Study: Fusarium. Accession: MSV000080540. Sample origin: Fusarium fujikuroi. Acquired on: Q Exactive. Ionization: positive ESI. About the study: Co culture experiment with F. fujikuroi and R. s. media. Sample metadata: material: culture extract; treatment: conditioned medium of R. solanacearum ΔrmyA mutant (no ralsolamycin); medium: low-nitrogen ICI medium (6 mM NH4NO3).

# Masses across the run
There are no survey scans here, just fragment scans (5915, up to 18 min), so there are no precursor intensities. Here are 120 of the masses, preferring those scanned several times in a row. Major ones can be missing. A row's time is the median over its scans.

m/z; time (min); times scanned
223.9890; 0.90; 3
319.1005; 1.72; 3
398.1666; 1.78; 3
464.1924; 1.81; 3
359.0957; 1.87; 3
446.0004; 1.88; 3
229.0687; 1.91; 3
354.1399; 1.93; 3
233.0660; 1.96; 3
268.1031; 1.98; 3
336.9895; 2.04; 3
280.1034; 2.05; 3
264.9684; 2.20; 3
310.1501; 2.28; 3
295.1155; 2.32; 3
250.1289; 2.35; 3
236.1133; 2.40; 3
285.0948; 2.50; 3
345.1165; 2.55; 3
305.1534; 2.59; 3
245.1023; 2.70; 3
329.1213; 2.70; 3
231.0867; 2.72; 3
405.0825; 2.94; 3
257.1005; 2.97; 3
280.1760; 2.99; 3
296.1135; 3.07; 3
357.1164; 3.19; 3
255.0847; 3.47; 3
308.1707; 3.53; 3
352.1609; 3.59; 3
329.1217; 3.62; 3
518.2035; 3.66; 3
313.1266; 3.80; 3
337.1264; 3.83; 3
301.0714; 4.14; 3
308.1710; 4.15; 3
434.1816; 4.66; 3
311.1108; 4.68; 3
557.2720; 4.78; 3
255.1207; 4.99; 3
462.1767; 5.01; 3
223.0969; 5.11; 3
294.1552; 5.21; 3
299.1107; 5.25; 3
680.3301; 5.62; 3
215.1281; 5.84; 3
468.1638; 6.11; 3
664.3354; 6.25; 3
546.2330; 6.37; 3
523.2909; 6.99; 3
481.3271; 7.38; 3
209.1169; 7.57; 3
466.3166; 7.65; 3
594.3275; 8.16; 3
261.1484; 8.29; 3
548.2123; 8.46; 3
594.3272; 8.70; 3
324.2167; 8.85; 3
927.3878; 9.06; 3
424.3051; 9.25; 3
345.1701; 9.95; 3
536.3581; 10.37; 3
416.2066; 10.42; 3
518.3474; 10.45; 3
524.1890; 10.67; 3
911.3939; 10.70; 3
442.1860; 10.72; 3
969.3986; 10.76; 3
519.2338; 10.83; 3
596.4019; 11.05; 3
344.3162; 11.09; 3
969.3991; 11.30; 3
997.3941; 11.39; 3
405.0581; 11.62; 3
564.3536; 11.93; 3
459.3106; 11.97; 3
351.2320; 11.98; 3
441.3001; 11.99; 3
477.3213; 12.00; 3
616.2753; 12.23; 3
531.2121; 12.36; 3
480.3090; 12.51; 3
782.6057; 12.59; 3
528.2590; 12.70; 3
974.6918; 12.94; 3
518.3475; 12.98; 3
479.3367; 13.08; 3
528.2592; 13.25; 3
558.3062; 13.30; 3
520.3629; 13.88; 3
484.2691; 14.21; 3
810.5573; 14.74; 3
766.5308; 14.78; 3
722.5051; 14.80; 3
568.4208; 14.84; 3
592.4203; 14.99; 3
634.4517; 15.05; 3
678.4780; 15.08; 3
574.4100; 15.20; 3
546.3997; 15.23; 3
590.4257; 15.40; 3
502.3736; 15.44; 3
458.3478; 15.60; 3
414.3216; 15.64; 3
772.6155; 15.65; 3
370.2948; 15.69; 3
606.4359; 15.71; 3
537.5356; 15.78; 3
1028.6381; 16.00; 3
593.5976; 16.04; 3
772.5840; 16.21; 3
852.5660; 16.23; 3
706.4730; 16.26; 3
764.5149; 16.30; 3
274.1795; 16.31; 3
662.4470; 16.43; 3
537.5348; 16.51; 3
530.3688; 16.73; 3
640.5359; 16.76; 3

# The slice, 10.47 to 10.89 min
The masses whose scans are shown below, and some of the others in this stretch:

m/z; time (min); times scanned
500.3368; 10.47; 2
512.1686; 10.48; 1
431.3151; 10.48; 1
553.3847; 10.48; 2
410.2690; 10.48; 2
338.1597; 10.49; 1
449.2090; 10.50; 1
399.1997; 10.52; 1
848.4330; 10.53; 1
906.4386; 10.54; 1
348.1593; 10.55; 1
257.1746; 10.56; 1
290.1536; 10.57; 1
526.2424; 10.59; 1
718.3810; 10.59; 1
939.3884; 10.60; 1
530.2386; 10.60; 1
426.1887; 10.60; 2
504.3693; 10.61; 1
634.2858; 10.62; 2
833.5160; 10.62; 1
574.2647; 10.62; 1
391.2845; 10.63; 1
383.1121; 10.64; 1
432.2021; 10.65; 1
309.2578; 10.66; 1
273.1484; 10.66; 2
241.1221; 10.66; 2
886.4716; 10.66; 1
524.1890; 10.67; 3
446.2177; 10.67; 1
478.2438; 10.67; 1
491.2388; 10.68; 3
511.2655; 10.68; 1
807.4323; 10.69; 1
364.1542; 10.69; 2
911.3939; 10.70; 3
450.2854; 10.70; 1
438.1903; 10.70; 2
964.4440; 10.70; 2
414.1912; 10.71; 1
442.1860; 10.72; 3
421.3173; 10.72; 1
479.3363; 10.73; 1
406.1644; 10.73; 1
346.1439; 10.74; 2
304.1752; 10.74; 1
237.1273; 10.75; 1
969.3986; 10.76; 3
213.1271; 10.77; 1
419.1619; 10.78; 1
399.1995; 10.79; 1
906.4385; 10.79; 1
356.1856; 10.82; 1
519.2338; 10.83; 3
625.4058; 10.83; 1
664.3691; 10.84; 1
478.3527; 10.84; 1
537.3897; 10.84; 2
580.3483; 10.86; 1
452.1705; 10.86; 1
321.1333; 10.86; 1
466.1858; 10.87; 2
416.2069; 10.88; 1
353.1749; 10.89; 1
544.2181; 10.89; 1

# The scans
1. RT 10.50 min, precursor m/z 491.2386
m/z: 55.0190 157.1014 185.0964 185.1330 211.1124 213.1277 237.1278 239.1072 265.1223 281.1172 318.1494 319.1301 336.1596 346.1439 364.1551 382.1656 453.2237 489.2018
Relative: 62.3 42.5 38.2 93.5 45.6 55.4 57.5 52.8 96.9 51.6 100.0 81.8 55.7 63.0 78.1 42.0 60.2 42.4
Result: C25H35N2O8+; most likely C25H31NO8 as [M+NH4]+. No structure assigned. (p = 0.93).
Possible structures for C25H31NO8 [M+NH4]+ (probability): CC=C(C=C(C)C=C(C)C=CC=C(C)C(=O)C12OC1C(O)(CCOC(C)=O)NC2=O)C(=O)OC (in silico): 0.12 | not listed: 0.88
Peak assignments: 55.0190 = C3H3O+ | 157.1014 = C12H13+ | 185.0964 = C13H13O+ | 185.1330 = C14H17+ | 211.1124 = C15H15O+ | 213.1277 = C15H17O+ | 237.1278 = C17H17O+ | 239.1072 = C16H15O2+ | 265.1223 = C18H17O2+ | 281.1172 = C18H17O3+ | 319.1301 = C16H19N2O5+ loss of C9H16O3 | 346.1439 = C22H20NO3+ | 364.1551 = C22H22NO4+ | 382.1656 = C22H24NO5+ | 453.2237 = C22H33N2O8+ loss of C3H2

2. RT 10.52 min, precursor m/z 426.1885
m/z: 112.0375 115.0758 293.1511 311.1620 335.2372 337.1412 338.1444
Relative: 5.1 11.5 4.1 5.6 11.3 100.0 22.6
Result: C22H29NNaO6+; most likely C22H29NO6 as [M+Na]+. No structure assigned. (p = 0.94).
Peak assignments: 112.0375 = C3H7NNaO2+ | 115.0758 = C6H11O2+ | 293.1511 = C18H22NaO2+ loss of C4H7NO4 | 311.1620 = C18H24NaO3+ loss of C4H5NO3 | 337.1412 = C19H22NaO4+ loss of C3H7NO2

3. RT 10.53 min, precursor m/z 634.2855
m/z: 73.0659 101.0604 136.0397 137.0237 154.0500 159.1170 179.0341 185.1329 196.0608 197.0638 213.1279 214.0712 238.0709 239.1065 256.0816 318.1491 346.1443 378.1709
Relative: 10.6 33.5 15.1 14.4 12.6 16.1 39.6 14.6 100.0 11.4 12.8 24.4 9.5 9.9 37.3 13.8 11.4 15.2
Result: Formula candidates: C32H44NO12+ 0.56. If C32H44NO12+: assigned product ions: 378.1709 C23H24NO4+, 346.1443 C22H20NO3+, 318.1491 C21H20NO2+, 256.0816 C11H14NO6+, 239.1065 C16H15O2+, 238.0709 C11H12NO5+, 214.0712 C9H12NO5+, 213.1279 C15H17O+, 196.0608 C9H10NO4+, 185.1329 C14H17+, 179.0341 C9H7O4+, 159.1170 C12H15+, 154.0500 C7H8NO3+, 137.0237 C7H5O3+, 101.0604 C5H9O2+, 73.0659 C4H9O+.

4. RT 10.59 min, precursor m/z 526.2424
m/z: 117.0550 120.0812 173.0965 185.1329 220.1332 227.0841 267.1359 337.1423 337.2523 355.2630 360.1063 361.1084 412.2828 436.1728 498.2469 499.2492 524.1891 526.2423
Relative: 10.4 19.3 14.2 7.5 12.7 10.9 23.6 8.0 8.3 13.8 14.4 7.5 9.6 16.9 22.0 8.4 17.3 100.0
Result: Low-mass fragments fit 120.0812 C8H10N+, 117.0550 C5H9O3+.

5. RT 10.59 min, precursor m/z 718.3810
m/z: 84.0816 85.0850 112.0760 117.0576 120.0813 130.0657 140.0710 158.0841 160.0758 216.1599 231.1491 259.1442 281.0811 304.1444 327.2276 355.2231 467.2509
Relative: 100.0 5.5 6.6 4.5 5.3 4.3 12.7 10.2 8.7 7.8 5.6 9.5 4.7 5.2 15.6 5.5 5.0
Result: Low-mass fragments fit 140.0710 C7H10NO2+, 120.0813 C8H10N+, 112.0760 C6H10NO+, 84.0816 C5H10N+.

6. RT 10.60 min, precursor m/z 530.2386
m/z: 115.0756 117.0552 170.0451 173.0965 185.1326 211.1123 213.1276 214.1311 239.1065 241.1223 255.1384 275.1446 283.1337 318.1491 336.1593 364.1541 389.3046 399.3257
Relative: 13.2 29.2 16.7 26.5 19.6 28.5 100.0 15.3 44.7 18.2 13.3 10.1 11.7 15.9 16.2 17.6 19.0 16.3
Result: Formula candidates: C28H36NO9+ 0.70. If C28H36NO9+: peaks explained: 364.1541 C22H22NO4+, 336.1593 C21H22NO3+, 318.1491 C21H20NO2+, 283.1337 C18H19O3+, 275.1446 C20H19O+, 255.1384 C17H19O2+, 241.1223 C16H17O2+, 239.1065 C16H15O2+, 213.1276 C15H17O+, 211.1123 C15H15O+, 185.1326 C14H17+, 173.0965 C12H13O+, 170.0451 C7H8NO4+, 117.0552 C5H9O3+, 115.0756 C6H11O2+.

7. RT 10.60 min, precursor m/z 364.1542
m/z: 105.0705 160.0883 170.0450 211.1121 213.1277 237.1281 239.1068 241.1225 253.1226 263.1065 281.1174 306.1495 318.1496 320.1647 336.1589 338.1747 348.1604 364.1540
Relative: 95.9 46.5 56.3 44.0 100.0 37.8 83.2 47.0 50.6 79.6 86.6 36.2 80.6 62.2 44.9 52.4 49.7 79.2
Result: The ion is C22H22NO4+. (p = 0.98).
Peak assignments: 105.0705 = C8H9+ | 160.0883 = C11H12O+• | 170.0450 = C7H8NO4+ loss of C15H14 | 211.1121 = C15H15O+ loss of C7H7NO3 | 213.1277 = C15H17O+ loss of C7H5NO3 | 237.1281 = C17H17O+ loss of C5H5NO3 | 239.1068 = C16H15O2+ loss of C6H7NO2 | 241.1225 = C16H17O2+ loss of C6H5NO2 | 253.1226 = C17H17O2+ loss of C5H5NO2 | 263.1065 = C18H15O2+ loss of C4H7NO2 | 281.1174 = C18H17O3+ loss of C4H5NO | 306.1495 = C20H20NO2+ loss of C2H2O2 | 318.1496 = C21H20NO2+ loss of CH2O2 | 320.1647 = C21H22NO2+ loss of CO2 | 364.1540 = C22H22NO4+ (precursor)

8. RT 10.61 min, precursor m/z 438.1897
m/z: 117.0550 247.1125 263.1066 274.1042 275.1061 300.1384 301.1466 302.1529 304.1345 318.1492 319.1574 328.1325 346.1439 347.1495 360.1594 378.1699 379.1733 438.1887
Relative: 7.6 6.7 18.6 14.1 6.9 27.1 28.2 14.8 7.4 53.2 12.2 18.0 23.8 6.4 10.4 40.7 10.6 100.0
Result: Precursor loses C2H4O2 to 378.1699. Low-mass fragments fit 117.0550 C5H9O3+.

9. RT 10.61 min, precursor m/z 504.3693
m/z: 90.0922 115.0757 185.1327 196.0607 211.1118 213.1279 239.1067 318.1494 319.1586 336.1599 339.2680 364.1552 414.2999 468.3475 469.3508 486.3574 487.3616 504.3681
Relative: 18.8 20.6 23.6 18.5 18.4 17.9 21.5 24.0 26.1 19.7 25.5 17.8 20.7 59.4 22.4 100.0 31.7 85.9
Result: Best ion formula, uncertain: C30H50NO5+. A better scan would help confirm this.

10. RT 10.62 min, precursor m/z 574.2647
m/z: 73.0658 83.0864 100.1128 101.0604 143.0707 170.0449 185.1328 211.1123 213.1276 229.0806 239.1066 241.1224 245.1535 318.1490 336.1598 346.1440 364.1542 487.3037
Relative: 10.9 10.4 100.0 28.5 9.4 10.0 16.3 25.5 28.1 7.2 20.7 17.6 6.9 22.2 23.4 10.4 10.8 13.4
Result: C30H40NO10+; most likely C30H39NO10 as [M+H]+. No structure assigned. (p = 0.87).
Peak assignments: 73.0658 = C4H9O+ | 83.0864 = C6H11+ | 100.1128 = C6H14N+ | 101.0604 = C5H9O2+ | 143.0707 = C7H11O3+ | 170.0449 = C7H8NO4+ | 185.1328 = C14H17+ | 211.1123 = C15H15O+ | 213.1276 = C15H17O+ | 239.1066 = C16H15O2+ | 241.1224 = C16H17O2+ | 245.1535 = C16H21O2+ | 318.1490 = C21H20NO2+ | 336.1598 = C21H22NO3+ | 364.1542 = C22H22NO4+

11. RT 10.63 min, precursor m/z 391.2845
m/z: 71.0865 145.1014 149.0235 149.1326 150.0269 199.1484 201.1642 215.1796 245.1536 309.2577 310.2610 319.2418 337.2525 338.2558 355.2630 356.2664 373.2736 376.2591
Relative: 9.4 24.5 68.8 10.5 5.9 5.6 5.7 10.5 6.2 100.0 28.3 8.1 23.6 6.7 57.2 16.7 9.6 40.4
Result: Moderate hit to 12-Ketolithocholic acid, CC(CCC(=O)O)C1CCC2C3CCC4CC(O)CCC4(C)C3CC(=O)C12C; C24H38O4 as [M+H]+. The formula is firmer than the structure. Class: Lipids and lipid-like molecules / Steroids and steroid derivatives.
Peak assignments: 145.1014 = C11H13+ | 149.0235 = C8H5O3+ | 149.1326 = C11H17+ | 199.1484 = C15H19+ loss of C9H20O4 | 201.1642 = C15H21+ loss of C9H18O4 | 215.1796 = C16H23+ loss of C8H16O4 | 245.1536 = C16H21O2+ loss of C8H18O2 | 309.2577 = C23H33+ | 319.2418 = C24H31+ | 337.2525 = C24H33O+ loss of 3 H2O | 355.2630 = C24H35O2+ loss of 2 H2O | 373.2736 = C24H37O3+ loss of H2O

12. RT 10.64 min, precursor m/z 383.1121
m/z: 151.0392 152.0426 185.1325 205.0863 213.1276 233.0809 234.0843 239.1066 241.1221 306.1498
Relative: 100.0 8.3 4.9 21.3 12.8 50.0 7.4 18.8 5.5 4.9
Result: C21H19O7+; most likely C21H18O7 as [M+H]+. No structure assigned. (p = 0.84).
Possible structures (probability): mitorubrin, CC=CC1=CC2=CC(=O)C(C)(OC(=O)c3c(C)cc(O)cc3O)C(=O)C2=CO1 as [M+H]+: 0.31 | Talaraculone F, Cc1cc(O)cc(O)c1C(=O)OC1C2=COC(C=CCO)=CC2=CC(=O)C1(C)O as [M+H-H2O]+: 0.06 | Purpurquinone C, CC=CC1=CC2=CC(=O)C(C)(OC(=O)c3c(C)cc(O)cc3O)C(=O)C2(O)CO1 as [M+H-H2O]+: 0.05 | not listed: 0.58
Peak assignments: 151.0392 = C8H7O3+ | 205.0863 = C12H13O3+ loss of C9H6O4 | 233.0809 = C13H13O4+ loss of C8H6O3 | 239.1066 = C16H15O2+ loss of C5H4O5

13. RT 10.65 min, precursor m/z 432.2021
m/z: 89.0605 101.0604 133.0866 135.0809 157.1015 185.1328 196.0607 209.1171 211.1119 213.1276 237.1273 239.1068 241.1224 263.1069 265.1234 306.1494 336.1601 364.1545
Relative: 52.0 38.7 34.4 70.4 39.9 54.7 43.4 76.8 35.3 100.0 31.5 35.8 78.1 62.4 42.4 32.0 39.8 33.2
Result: Best ion formula, uncertain: C23H30NO7+. Another ion of the same compound would help confirm this. (p = 0.78).
Peak assignments: 89.0605 = C4H9O2+ | 101.0604 = C5H9O2+ | 133.0866 = C6H13O3+ | 135.0809 = C9H11O+ | 157.1015 = C12H13+ | 185.1328 = C14H17+ | 196.0607 = C9H10NO4+ | 209.1171 = C12H17O3+ | 211.1119 = C15H15O+ | 213.1276 = C15H17O+ | 237.1273 = C17H17O+ loss of C6H13NO6 | 239.1068 = C16H15O2+ loss of C7H15NO5 | 241.1224 = C16H17O2+ loss of C7H13NO5 | 265.1234 = C18H17O2+ loss of C5H13NO5 | 306.1494 = C20H20NO2+ | 336.1601 = C21H22NO3+ | 364.1545 = C22H22NO4+

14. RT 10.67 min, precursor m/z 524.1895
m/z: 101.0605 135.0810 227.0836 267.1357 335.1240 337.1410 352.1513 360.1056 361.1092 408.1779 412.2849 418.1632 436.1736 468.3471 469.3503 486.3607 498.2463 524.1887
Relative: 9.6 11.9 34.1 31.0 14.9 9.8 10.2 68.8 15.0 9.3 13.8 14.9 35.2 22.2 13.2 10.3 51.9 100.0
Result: C26H31NNaO9+; most likely C26H31NO9 as [M+Na]+. No structure assigned. Another ion of the same compound would help confirm this. (p = 0.82).
Peak assignments: 101.0605 = C5H9O2+ | 135.0810 = C9H11O+ | 267.1357 = C16H20NaO2+ | 337.1410 = C19H22NaO4+ loss of C7H9NO5 | 352.1513 = C16H25NaO7+• | 360.1056 = C16H19NNaO7+ loss of C10H12O2 | 408.1779 = C22H27NNaO5+ loss of C4H4O4 | 418.1632 = C23H25NNaO5+ loss of C3H6O4 | 436.1736 = C23H27NNaO6+ loss of C3H4O3 | 524.1887 = C26H31NNaO9+ (precursor)

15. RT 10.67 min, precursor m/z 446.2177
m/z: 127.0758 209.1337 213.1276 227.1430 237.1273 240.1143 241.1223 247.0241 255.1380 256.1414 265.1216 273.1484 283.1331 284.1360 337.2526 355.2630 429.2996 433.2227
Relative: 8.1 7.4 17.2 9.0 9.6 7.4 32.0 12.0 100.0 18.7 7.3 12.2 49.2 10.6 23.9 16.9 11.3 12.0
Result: Best ion formula, uncertain: C24H32NO7+. (p = 0.80).
Peak assignments: 127.0758 = C7H11O2+ | 209.1337 = C16H17+ | 213.1276 = C15H17O+ | 227.1430 = C16H19O+ | 237.1273 = C17H17O+ | 241.1223 = C16H17O2+ | 247.0241 = C12H7O6+ loss of C12H25NO | 255.1380 = C17H19O2+ loss of C7H13NO5 | 273.1484 = C17H21O3+ loss of C7H11NO4 | 283.1331 = C18H19O3+ loss of C6H13NO4

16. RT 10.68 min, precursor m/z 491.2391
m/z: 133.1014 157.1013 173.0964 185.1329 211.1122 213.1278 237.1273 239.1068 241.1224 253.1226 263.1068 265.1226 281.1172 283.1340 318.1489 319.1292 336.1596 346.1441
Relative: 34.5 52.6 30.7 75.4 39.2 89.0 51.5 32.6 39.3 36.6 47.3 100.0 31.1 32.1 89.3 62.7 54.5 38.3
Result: C25H35N2O8+; most likely C25H31NO8 as [M+NH4]+. No structure assigned. (p = 0.95).
Possible structures for C25H31NO8 [M+NH4]+ (probability): CC=C(C=C(C)C=C(C)C=CC=C(C)C(=O)C12OC1C(O)(CCOC(C)=O)NC2=O)C(=O)OC (in silico): 0.12 | not listed: 0.88
Peak assignments: 133.1014 = C10H13+ | 157.1013 = C12H13+ | 173.0964 = C12H13O+ | 185.1329 = C14H17+ | 211.1122 = C15H15O+ | 213.1278 = C15H17O+ | 237.1273 = C17H17O+ | 239.1068 = C16H15O2+ | 241.1224 = C16H17O2+ | 253.1226 = C17H17O2+ | 263.1068 = C18H15O2+ | 265.1226 = C18H17O2+ | 281.1172 = C18H17O3+ | 283.1340 = C18H19O3+ | 319.1292 = C16H19N2O5+ loss of C9H16O3 | 346.1441 = C22H20NO3+

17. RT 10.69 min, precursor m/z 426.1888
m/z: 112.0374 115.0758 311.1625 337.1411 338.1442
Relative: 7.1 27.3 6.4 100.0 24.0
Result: C22H29NNaO6+; most likely C22H29NO6 as [M+Na]+. No structure assigned. (p = 0.96).
Peak assignments: 112.0374 = C3H7NNaO2+ | 115.0758 = C6H11O2+ | 311.1625 = C18H24NaO3+ loss of C4H5NO3 | 337.1411 = C19H22NaO4+ loss of C3H7NO2

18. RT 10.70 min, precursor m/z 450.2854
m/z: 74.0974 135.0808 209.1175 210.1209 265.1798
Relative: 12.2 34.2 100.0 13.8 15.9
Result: C25H40NO6+; most likely C25H36O6 as [M+NH4]+. No structure assigned. (p = 0.97). Class: Benzene and substituted derivatives.
Possible structures for C25H36O6 [M+NH4]+ (probability): CCCCOCC(O)COc1ccc(C(C)(C)c2ccc(OCC(O)CO)cc2)cc1: 0.46 | not listed: 0.54
Peak assignments: 135.0808 = C9H11O+ | 209.1175 = C12H17O3+ | 265.1798 = C16H25O3+ loss of C9H15NO3

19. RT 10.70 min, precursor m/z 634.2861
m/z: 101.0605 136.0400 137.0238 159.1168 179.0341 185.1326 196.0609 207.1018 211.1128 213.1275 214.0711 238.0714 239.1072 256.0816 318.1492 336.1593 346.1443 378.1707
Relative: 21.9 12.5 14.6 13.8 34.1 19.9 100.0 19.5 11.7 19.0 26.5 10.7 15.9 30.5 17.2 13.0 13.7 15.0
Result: Formula candidates: C32H44NO12+ 0.54. If C32H44NO12+: fragment formulas: 378.1707 C23H24NO4+, 346.1443 C22H20NO3+, 336.1593 C21H22NO3+, 318.1492 C21H20NO2+, 256.0816 C11H14NO6+, 239.1072 C16H15O2+, 238.0714 C11H12NO5+, 214.0711 C9H12NO5+, 213.1275 C15H17O+, 211.1128 C15H15O+, 207.1018 C12H15O3+, 196.0609 C9H10NO4+, 185.1326 C14H17+, 179.0341 C9H7O4+, 159.1168 C12H15+, 137.0238 C7H5O3+, 101.0605 C5H9O2+.

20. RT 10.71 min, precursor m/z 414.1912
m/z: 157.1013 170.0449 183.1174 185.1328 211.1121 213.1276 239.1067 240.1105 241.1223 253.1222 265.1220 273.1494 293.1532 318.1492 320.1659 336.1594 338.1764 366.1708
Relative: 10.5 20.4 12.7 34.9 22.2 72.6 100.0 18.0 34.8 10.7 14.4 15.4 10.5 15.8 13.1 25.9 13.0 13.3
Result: C23H28NO6+; most likely C23H27NO6 as [M+H]+. No structure assigned. (p = 0.95).
Peak assignments: 157.1013 = C12H13+ | 170.0449 = C7H8NO4+ | 183.1174 = C14H15+ | 185.1328 = C14H17+ | 211.1121 = C15H15O+ | 213.1276 = C15H17O+ | 239.1067 = C16H15O2+ loss of C7H13NO4 | 241.1223 = C16H17O2+ loss of C7H11NO4 | 253.1222 = C17H17O2+ loss of C6H11NO4 | 273.1494 = C17H21O3+ loss of C6H7NO3 | 318.1492 = C21H20NO2+ | 320.1659 = C21H22NO2+ loss of C2H6O4 | 336.1594 = C21H22NO3+ loss of C2H6O3 | 338.1764 = C21H24NO3+ loss of C2H4O3 | 366.1708 = C22H24NO4+ loss of CH4O2

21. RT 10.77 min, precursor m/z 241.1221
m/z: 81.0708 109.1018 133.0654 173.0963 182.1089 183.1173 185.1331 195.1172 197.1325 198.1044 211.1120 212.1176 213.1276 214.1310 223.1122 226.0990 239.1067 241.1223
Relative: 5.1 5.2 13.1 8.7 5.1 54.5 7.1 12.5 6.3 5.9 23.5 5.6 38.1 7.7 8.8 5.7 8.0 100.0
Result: The ion is C16H17O2+. (p = 0.99).
Peak assignments: 81.0708 = C6H9+ loss of C10H8O2 | 109.1018 = C8H13+ loss of C8H4O2 | 133.0654 = C9H9O+ loss of C7H8O | 173.0963 = C12H13O+ loss of C4H4O | 183.1173 = C14H15+ loss of C2H2O2 | 185.1331 = C14H17+ loss of C2O2 | 195.1172 = C15H15+ loss of CH2O2 | 197.1325 = C15H17+ loss of CO2 | 198.1044 = C14H14O+• | 211.1120 = C15H15O+ loss of CH2O | 213.1276 = C15H17O+ loss of CO | 223.1122 = C16H15O+ loss of H2O | 226.0990 = C15H14O2+• | 241.1223 = C16H17O2+ (precursor)

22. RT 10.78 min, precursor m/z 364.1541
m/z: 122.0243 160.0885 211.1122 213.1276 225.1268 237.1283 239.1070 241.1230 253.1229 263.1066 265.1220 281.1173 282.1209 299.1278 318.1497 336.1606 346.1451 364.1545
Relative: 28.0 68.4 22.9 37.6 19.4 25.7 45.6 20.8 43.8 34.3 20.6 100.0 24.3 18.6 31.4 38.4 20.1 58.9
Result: The ion is C22H22NO4+. (p = 0.98).
Peak assignments: 122.0243 = C6H4NO2+ | 160.0885 = C11H12O+• | 211.1122 = C15H15O+ loss of C7H7NO3 | 213.1276 = C15H17O+ loss of C7H5NO3 | 237.1283 = C17H17O+ loss of C5H5NO3 | 239.1070 = C16H15O2+ loss of C6H7NO2 | 241.1230 = C16H17O2+ loss of C6H5NO2 | 253.1229 = C17H17O2+ loss of C5H5NO2 | 263.1066 = C18H15O2+ loss of C4H7NO2 | 281.1173 = C18H17O3+ loss of C4H5NO | 299.1278 = C18H19O4+ loss of C4H3N | 318.1497 = C21H20NO2+ loss of CH2O2 | 336.1606 = C21H22NO3+ loss of CO | 346.1451 = C22H20NO3+ loss of H2O | 364.1545 = C22H22NO4+ (precursor)

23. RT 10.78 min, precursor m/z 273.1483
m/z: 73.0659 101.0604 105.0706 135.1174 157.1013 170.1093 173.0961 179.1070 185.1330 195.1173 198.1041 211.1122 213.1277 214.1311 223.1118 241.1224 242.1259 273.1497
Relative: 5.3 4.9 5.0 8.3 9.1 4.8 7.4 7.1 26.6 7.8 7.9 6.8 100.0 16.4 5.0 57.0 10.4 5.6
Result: The ion is C17H21O3+. May be an in-source fragment. (p = 0.99).
Peak assignments: 73.0659 = C4H9O+ | 101.0604 = C5H9O2+ loss of C12H12O | 105.0706 = C8H9+ loss of C9H12O3 | 135.1174 = C10H15+ loss of C7H6O3 | 157.1013 = C12H13+ loss of C5H8O3 | 173.0961 = C12H13O+ loss of C5H8O2 | 179.1070 = C11H15O2+ loss of C6H6O | 185.1330 = C14H17+ loss of C3H4O3 | 195.1173 = C15H15+ loss of C2H6O3 | 211.1122 = C15H15O+ loss of C2H6O2 | 213.1277 = C15H17O+ loss of C2H4O2 | 223.1118 = C16H15O+ | 241.1224 = C16H17O2+ loss of CH4O | 273.1497 = C17H21O3+ (precursor)

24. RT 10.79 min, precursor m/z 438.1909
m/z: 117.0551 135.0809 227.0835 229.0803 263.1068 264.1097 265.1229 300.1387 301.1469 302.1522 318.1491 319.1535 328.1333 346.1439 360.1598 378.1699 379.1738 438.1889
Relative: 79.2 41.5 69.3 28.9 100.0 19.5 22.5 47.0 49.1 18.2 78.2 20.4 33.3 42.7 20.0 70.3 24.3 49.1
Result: C25H28NO6+; most likely C25H27NO6 as [M+H]+. No structure assigned. (p = 0.75).
Peak assignments: 117.0551 = C5H9O3+ | 135.0809 = C9H11O+ | 263.1068 = C18H15O2+ loss of C7H13NO4 | 265.1229 = C18H17O2+ loss of C7H11NO4 | 300.1387 = C21H18NO+ loss of C4H10O5 | 301.1469 = C21H19NO+• | 318.1491 = C21H20NO2+ loss of C4H8O4 | 328.1333 = C22H18NO2+ | 346.1439 = C22H20NO3+ loss of C3H8O3 | 360.1598 = C23H22NO3+ loss of C2H6O3 | 378.1699 = C23H24NO4+ loss of C2H4O2 | 438.1889 = C25H28NO6+ (precursor)

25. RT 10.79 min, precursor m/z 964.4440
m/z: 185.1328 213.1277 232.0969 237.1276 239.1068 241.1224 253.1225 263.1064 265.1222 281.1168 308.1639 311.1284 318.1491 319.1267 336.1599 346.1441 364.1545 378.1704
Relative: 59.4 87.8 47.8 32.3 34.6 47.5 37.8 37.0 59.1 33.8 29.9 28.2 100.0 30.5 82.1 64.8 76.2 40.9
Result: C50H66N3O16+; most likely C25H31NO8 as [2M+NH4]+. No structure assigned. Another ion of the same compound would help confirm this. (p = 0.90).
Peak assignments: 185.1328 = C14H17+ | 213.1277 = C15H17O+ | 232.0969 = C13H14NO3+ | 237.1276 = C17H17O+ | 239.1068 = C16H15O2+ | 241.1224 = C16H17O2+ | 253.1225 = C17H17O2+ | 263.1064 = C16H13N3O+• | 281.1168 = C16H15N3O2+• | 308.1639 = C17H24O5+• | 311.1284 = C19H19O4+ | 318.1491 = C21H20NO2+ | 319.1267 = C13H21NO8+• | 336.1599 = C21H22NO3+ | 346.1441 = C22H20NO3+ | 364.1545 = C22H22NO4+ | 378.1704 = C23H24NO4+

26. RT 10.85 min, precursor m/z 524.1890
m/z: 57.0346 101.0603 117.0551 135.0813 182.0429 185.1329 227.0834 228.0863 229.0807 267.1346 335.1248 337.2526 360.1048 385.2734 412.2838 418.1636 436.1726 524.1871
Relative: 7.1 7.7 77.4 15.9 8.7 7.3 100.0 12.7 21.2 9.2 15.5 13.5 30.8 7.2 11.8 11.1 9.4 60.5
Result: Low-mass fragments fit 135.0813 C9H11O+, 117.0551 C5H9O3+, 101.0603 C5H9O2+.

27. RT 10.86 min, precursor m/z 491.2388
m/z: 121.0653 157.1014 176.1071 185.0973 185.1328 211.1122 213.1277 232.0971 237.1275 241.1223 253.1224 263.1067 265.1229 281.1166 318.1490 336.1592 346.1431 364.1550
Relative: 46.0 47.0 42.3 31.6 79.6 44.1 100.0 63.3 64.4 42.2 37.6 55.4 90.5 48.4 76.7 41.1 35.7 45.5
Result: C25H35N2O8+; most likely C25H31NO8 as [M+NH4]+. No structure assigned. (p = 0.94).
Possible structures for C25H31NO8 [M+NH4]+ (probability): CC=C(C=C(C)C=C(C)C=CC=C(C)C(=O)C12OC1C(O)(CCOC(C)=O)NC2=O)C(=O)OC (in silico): 0.12 | not listed: 0.88
Peak assignments: 121.0653 = C8H9O+ | 157.1014 = C12H13+ | 176.1071 = C11H14NO+ | 185.0973 = C13H13O+ | 185.1328 = C14H17+ | 211.1122 = C15H15O+ | 213.1277 = C15H17O+ | 232.0971 = C13H14NO3+ | 237.1275 = C17H17O+ | 241.1223 = C16H17O2+ | 253.1224 = C17H17O2+ | 263.1067 = C18H15O2+ | 265.1229 = C18H17O2+ | 336.1592 = C18H24O6+• | 346.1431 = C19H22O6+• | 364.1550 = C22H22NO4+

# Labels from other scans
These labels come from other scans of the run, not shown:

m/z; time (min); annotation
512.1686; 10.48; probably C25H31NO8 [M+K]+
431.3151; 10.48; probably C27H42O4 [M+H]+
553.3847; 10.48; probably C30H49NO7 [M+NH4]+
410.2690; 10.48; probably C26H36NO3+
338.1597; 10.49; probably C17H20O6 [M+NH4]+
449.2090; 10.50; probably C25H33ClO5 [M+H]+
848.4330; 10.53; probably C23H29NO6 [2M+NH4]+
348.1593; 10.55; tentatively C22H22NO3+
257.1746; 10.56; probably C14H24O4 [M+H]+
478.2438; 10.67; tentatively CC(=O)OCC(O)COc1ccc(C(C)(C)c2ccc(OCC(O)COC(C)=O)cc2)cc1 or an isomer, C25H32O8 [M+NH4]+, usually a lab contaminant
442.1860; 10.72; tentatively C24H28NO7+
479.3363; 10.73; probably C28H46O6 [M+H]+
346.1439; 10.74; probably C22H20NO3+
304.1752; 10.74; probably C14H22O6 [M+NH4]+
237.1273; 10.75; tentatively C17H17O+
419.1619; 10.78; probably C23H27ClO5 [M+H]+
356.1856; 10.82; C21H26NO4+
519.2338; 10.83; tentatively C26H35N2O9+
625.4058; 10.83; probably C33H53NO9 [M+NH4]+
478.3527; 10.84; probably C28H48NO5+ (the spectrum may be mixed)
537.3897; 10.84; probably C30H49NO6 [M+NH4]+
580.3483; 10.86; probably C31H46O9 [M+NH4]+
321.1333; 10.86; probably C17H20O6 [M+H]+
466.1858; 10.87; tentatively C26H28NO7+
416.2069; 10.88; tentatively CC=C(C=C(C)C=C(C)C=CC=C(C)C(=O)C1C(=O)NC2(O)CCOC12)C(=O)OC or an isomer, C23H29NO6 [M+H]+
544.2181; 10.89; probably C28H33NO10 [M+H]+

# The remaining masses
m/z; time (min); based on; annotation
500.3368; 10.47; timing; probably [M+H-2H2O]+ of the molecule that gives 553.3847 (C30H49NO7)
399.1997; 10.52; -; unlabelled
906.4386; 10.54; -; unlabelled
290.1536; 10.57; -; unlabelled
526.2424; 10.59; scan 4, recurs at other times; unlabelled (perhaps background, or a peak's tail)
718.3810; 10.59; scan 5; unlabelled
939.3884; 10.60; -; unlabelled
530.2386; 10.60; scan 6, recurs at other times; unlabelled (perhaps background, or a peak's tail)
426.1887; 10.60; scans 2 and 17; probably C22H29NO6 [M+Na]+
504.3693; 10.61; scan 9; tentatively C30H50NO5+
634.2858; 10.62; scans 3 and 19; unlabelled
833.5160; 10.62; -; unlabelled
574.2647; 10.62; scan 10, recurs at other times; probably C30H39NO10 [M+H]+ (perhaps background, or a peak's tail)
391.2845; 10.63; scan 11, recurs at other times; tentatively 12-Ketolithocholic acid or an isomer, C24H38O4 [M+H]+ (perhaps background, or a peak's tail)
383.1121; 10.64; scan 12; probably C21H18O7 [M+H]+
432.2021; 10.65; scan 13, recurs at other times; tentatively C23H30NO7+ (perhaps background, or a peak's tail)
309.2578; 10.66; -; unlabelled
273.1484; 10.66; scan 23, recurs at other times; C17H21O3+ (perhaps background, or a peak's tail)
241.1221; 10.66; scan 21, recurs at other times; C16H17O2+ (perhaps background, or a peak's tail)
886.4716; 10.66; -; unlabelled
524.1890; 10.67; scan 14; probably C26H31NO9 [M+Na]+
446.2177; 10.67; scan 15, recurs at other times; tentatively C24H32NO7+ (perhaps background, or a peak's tail)
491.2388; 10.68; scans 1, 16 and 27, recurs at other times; probably C25H31NO8 [M+NH4]+ (perhaps background, or a peak's tail)
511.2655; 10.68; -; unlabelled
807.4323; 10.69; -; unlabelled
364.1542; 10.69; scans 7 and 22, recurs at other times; C22H22NO4+ (perhaps background, or a peak's tail)
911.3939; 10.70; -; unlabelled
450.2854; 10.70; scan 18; probably C25H36O6 [M+NH4]+
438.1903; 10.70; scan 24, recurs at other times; probably C25H27NO6 [M+H]+ (perhaps background, or a peak's tail)
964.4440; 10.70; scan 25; probably C25H31NO8 [2M+NH4]+
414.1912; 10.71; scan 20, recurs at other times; probably C23H27NO6 [M+H]+ (perhaps background, or a peak's tail)
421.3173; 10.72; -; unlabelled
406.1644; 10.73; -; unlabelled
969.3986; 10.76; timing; probably [2M+Na]+ of the molecule that gives 964.4440 (C25H31NO8)
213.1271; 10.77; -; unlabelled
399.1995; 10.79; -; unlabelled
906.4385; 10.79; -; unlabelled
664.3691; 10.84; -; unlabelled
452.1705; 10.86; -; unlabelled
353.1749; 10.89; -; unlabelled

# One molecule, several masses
- At 10.48 min, 2 masses probably come from one molecule, C30H49NO7: 553.3847 [M+NH4]+ and 500.3368 [M+H-2H2O]+.
- At 10.70 min, 2 masses probably come from one molecule, C25H31NO8: 964.4440 [2M+NH4]+ and 969.3986 [2M+Na]+.